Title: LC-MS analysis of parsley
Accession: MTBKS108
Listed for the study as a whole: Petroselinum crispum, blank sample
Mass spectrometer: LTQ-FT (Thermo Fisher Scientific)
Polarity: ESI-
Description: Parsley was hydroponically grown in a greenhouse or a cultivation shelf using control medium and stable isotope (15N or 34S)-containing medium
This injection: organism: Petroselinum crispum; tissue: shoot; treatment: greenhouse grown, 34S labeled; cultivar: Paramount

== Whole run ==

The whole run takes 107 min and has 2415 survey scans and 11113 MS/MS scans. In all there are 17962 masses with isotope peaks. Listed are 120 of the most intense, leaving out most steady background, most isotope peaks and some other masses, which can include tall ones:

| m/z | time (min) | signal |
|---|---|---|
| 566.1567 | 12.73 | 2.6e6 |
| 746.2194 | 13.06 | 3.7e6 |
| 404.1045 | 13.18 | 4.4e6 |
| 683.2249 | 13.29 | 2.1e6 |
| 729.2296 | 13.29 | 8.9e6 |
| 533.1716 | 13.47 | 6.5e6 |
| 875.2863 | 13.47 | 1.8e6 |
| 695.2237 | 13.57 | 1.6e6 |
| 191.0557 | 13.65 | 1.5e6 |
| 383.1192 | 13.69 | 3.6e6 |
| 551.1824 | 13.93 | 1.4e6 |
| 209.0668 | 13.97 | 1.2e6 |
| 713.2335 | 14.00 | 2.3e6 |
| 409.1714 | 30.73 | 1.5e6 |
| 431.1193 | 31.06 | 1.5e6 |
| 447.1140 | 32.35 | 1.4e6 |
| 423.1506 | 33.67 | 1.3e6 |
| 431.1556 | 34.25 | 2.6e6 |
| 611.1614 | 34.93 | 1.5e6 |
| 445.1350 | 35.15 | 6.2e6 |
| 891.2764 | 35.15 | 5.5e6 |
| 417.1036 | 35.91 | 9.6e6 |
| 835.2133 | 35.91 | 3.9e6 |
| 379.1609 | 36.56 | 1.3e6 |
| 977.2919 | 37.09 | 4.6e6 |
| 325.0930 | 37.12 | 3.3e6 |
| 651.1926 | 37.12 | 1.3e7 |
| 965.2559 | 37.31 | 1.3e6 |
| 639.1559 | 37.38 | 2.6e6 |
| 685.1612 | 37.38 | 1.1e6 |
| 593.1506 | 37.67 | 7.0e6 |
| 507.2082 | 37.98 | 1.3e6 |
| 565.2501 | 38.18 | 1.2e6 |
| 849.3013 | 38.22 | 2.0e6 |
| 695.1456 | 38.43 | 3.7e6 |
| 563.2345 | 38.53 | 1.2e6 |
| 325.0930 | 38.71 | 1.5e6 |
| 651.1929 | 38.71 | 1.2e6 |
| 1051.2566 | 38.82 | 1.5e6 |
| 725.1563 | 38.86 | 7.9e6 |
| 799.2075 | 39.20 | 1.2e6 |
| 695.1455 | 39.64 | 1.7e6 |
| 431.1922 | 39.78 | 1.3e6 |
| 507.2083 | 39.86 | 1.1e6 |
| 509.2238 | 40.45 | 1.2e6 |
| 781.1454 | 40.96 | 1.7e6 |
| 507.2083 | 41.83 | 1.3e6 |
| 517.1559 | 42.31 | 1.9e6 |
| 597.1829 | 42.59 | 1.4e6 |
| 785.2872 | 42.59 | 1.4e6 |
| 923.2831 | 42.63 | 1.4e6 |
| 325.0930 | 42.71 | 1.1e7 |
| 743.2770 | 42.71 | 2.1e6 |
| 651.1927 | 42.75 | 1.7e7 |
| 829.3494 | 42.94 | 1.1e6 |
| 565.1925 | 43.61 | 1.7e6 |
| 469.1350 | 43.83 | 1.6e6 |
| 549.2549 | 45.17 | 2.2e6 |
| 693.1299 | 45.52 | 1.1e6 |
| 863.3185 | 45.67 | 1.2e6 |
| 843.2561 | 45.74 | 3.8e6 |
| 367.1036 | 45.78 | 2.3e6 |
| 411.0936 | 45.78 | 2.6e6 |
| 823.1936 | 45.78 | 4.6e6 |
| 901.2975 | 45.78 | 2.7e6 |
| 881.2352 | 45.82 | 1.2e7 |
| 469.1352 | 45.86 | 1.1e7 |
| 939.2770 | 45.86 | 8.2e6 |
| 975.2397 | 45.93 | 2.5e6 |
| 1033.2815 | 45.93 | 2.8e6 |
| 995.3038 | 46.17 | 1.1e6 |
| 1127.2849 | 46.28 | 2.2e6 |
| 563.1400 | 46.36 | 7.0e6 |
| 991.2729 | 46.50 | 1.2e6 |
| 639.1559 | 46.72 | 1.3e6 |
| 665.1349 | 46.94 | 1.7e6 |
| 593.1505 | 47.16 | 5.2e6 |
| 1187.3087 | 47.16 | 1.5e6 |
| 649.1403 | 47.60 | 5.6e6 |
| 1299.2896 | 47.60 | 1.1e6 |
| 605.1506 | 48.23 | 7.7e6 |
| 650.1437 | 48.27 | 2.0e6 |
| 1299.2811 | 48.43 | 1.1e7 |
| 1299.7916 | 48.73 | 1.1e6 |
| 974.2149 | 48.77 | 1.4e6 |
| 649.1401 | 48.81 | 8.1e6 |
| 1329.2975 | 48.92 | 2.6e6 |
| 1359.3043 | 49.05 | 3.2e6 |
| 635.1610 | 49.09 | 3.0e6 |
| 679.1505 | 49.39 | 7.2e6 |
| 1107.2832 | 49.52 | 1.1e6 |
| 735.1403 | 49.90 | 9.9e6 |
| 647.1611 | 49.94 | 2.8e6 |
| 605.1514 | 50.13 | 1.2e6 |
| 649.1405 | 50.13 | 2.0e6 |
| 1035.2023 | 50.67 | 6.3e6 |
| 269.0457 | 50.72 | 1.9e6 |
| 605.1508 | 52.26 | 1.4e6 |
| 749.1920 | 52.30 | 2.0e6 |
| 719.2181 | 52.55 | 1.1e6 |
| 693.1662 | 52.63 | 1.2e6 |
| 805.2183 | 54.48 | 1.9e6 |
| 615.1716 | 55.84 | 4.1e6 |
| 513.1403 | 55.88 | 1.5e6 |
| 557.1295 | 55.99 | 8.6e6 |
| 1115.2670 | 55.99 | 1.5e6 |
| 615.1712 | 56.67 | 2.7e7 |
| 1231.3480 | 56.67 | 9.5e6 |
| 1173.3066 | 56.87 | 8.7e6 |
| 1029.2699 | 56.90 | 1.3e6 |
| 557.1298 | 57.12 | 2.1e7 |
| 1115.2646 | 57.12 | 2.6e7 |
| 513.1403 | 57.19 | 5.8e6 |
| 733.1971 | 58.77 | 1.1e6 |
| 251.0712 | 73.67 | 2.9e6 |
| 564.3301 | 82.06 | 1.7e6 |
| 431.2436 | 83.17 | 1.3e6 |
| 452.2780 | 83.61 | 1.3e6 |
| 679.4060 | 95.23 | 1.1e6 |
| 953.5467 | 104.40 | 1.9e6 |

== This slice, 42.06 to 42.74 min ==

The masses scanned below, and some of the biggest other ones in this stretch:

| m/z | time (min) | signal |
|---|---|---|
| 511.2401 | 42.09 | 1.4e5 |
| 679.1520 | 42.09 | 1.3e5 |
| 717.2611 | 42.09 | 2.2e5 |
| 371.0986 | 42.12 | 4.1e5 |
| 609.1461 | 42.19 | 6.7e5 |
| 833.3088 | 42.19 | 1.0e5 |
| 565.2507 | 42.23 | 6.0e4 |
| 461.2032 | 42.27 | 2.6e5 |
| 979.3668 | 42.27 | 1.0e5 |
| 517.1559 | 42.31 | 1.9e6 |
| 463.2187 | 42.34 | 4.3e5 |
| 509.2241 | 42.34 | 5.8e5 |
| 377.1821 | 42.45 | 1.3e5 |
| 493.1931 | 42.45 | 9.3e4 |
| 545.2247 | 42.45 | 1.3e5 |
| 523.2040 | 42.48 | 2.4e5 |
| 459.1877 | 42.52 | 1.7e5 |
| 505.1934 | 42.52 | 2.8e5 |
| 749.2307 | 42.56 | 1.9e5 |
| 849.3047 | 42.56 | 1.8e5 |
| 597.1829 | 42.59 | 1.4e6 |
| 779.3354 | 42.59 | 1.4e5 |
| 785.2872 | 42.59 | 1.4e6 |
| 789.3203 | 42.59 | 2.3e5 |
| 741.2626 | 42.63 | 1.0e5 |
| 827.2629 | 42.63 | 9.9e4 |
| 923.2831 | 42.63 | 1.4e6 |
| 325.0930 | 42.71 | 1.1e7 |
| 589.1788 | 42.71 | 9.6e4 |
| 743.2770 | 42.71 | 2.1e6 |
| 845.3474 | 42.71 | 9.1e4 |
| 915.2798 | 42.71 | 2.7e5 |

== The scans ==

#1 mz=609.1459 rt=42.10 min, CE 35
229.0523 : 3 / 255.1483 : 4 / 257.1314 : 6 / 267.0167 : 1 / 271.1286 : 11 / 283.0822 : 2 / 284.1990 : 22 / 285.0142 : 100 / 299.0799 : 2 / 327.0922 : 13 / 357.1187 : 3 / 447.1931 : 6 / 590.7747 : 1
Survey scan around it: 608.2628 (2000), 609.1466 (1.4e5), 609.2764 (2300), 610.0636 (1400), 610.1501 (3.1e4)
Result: The ion is C27H29O16-. A better scan would help confirm this. Some main peaks are unassigned, so the spectrum may be mixed.

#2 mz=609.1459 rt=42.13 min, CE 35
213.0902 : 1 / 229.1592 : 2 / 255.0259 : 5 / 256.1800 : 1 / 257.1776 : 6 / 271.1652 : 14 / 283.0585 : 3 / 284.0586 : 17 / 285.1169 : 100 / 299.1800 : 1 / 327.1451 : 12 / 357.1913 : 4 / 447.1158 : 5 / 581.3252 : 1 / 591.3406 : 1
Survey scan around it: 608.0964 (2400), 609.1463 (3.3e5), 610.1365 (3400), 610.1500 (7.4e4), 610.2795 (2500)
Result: The ion is C27H29O16-. A better scan would help confirm this.

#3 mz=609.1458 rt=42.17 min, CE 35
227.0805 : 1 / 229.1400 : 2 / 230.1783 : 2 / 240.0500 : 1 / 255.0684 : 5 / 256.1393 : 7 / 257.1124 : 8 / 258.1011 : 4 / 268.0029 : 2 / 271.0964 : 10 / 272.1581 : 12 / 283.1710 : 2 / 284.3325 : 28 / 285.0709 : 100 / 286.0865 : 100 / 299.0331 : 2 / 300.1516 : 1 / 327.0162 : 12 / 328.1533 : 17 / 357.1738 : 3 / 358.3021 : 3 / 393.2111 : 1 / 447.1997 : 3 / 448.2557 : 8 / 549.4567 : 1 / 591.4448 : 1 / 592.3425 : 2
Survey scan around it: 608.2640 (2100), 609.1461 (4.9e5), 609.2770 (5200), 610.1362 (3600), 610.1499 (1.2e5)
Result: The ion is C27H29O16-.

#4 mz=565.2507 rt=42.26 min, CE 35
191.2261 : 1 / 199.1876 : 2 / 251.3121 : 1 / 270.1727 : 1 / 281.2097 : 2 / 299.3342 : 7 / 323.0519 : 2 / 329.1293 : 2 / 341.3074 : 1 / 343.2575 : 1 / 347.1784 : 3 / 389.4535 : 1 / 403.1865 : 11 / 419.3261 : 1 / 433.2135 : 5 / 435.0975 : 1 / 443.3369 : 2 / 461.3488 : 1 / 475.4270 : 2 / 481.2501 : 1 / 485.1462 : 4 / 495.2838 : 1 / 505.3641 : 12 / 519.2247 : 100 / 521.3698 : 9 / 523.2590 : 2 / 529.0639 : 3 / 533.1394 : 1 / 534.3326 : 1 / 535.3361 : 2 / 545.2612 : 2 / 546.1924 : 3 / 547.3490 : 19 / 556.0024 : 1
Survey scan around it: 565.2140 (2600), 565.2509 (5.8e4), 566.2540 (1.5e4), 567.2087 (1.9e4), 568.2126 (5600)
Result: Tentative composition C25H41O14-. A better scan would help confirm this. Some main peaks are unassigned, so the spectrum may be mixed.

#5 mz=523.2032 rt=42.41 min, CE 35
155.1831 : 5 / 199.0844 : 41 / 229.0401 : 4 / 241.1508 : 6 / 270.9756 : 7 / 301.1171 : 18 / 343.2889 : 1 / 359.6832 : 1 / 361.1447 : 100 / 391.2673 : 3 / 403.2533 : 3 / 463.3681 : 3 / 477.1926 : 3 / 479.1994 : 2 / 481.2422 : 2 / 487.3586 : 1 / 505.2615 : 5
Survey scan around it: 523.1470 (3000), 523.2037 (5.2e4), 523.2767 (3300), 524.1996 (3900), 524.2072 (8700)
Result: Tentative composition C22H35O14-. Another ion of the same compound would help confirm this. Some main peaks are unassigned, so the spectrum may be mixed.

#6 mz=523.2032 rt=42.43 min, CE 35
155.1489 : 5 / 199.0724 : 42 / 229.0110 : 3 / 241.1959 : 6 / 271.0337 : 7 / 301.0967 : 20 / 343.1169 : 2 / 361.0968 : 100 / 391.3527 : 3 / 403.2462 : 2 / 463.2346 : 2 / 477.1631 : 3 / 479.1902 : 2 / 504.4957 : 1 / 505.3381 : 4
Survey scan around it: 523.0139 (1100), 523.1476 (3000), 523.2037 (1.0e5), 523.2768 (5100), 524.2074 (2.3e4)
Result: Tentative composition C22H35O14-. Another ion of the same compound would help confirm this.

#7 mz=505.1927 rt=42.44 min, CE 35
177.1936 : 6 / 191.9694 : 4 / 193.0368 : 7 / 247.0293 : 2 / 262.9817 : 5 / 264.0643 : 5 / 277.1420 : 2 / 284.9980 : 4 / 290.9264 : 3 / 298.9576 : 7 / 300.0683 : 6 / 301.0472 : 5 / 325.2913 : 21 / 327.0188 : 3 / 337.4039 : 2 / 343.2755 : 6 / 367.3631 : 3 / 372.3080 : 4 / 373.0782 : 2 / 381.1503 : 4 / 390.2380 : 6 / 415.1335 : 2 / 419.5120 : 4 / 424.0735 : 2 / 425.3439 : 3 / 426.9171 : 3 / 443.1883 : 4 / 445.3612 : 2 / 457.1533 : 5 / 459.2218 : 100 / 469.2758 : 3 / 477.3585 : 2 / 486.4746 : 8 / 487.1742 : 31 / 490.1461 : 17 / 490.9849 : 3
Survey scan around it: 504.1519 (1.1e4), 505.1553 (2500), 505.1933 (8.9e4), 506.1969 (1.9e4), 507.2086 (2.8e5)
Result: Tentative composition C22H33O13-. A better scan would help confirm this. Some main peaks are unassigned, so the spectrum may be mixed.

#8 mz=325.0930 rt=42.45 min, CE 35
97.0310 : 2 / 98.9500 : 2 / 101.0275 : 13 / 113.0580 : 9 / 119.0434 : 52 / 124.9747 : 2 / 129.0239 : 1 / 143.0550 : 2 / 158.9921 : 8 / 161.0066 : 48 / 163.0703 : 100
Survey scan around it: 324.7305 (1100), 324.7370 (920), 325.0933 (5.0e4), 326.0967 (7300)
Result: Tentative composition C15H17O8-. Another ion of the same compound would help confirm this. Some main peaks are unassigned, so the spectrum may be mixed.

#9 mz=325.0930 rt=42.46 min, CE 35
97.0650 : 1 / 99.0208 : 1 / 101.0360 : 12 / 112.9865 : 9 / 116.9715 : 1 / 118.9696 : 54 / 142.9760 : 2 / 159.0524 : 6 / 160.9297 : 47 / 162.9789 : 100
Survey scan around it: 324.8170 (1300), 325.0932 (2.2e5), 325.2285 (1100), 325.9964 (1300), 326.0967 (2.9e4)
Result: Tentative composition C15H17O8-. Another ion of the same compound would help confirm this. Some main peaks are unassigned, so the spectrum may be mixed.

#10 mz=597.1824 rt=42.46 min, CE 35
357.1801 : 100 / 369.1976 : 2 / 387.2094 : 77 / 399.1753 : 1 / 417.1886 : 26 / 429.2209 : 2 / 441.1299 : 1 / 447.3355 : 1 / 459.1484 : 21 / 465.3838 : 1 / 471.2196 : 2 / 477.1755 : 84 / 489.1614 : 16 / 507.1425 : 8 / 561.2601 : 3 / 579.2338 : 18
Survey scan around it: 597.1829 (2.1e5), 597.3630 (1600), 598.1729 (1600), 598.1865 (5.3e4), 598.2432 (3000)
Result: Tentative composition C27H33O15-. A better scan would help confirm this.

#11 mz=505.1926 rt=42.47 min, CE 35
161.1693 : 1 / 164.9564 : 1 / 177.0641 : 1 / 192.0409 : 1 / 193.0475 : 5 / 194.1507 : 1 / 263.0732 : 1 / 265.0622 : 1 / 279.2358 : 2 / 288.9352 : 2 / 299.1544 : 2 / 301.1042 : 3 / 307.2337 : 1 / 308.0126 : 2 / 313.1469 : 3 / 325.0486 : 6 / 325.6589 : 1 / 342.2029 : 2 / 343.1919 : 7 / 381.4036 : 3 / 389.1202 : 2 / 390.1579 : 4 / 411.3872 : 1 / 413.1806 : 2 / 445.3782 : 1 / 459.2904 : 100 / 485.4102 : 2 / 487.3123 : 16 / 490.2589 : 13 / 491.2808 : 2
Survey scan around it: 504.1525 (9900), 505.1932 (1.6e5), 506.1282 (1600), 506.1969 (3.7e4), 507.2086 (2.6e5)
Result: Tentative composition C22H33O13-. A better scan would help confirm this. Some main peaks are unassigned, so the spectrum may be mixed.

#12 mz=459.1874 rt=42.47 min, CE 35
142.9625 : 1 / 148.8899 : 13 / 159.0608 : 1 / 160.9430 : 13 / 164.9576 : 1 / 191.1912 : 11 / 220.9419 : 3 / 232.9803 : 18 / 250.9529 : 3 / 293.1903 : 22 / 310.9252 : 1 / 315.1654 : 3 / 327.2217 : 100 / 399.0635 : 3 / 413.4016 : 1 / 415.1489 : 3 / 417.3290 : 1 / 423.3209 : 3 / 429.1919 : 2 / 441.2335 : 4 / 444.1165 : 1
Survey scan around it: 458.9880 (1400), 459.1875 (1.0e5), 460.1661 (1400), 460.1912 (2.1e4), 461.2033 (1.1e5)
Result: Tentative composition C21H31O11-. Another ion of the same compound would help confirm this. Some main peaks are unassigned, so the spectrum may be mixed.

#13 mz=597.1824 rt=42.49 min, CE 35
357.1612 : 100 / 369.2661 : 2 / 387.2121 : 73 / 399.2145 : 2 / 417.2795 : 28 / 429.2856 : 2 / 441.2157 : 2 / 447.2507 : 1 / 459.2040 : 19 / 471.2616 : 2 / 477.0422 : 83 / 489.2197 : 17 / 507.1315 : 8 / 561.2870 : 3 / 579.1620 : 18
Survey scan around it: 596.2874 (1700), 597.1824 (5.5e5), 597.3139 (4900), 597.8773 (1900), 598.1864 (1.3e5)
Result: Tentative composition C27H33O15-. A better scan would help confirm this. Some main peaks are unassigned, so the spectrum may be mixed.

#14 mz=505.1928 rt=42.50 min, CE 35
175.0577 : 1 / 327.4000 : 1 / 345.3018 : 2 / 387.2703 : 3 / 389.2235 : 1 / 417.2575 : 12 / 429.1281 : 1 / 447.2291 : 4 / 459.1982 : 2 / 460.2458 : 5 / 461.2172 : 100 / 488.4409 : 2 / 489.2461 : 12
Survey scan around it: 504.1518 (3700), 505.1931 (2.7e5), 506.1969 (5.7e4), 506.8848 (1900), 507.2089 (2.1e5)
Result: Tentative composition C22H33O13-. A better scan would help confirm this. Some main peaks are unassigned, so the spectrum may be mixed.

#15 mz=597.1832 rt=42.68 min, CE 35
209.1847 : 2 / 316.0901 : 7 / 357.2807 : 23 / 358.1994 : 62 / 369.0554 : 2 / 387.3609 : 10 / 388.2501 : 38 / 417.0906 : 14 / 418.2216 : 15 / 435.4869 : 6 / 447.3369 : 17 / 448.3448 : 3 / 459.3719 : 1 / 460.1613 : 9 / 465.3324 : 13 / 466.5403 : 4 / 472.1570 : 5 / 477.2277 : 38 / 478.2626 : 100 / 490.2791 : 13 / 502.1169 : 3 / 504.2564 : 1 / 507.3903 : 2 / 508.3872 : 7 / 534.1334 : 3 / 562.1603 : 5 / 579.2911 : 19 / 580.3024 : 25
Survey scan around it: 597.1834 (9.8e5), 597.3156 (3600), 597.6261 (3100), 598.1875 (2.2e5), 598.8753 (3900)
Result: Tentative composition C27H33O15-. A better scan would help confirm this. Some main peaks are unassigned, so the spectrum may be mixed.

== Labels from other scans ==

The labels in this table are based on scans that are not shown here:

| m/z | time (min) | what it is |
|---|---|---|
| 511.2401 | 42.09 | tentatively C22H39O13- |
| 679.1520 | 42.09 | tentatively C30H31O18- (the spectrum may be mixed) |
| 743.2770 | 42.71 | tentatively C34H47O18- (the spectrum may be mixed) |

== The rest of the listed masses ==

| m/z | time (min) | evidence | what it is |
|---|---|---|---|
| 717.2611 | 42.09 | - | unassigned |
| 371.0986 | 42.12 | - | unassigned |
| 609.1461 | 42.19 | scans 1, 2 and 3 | probably C27H29O16- (the spectrum may be mixed) |
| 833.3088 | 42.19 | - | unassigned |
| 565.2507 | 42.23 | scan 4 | tentatively C25H41O14- (the spectrum may be mixed) |
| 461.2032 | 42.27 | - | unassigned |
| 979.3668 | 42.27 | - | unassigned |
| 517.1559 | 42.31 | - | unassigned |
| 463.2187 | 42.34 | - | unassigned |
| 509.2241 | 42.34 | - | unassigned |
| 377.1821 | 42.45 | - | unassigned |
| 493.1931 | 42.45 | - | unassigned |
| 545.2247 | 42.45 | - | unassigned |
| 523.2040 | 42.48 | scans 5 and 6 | tentatively C22H35O14- (the spectrum may be mixed) |
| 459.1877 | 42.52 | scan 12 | tentatively C21H31O11- (the spectrum may be mixed) |
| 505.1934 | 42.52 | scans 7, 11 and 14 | tentatively C22H33O13- (the spectrum may be mixed) |
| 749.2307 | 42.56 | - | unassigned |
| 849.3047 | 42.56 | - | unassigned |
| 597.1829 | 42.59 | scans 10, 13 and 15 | tentatively C27H33O15- |
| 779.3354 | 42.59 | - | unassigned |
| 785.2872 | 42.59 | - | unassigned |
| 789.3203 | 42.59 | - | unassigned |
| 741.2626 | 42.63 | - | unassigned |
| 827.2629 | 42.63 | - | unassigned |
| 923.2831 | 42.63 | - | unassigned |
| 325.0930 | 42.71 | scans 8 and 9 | tentatively C15H17O8- (the spectrum may be mixed) |
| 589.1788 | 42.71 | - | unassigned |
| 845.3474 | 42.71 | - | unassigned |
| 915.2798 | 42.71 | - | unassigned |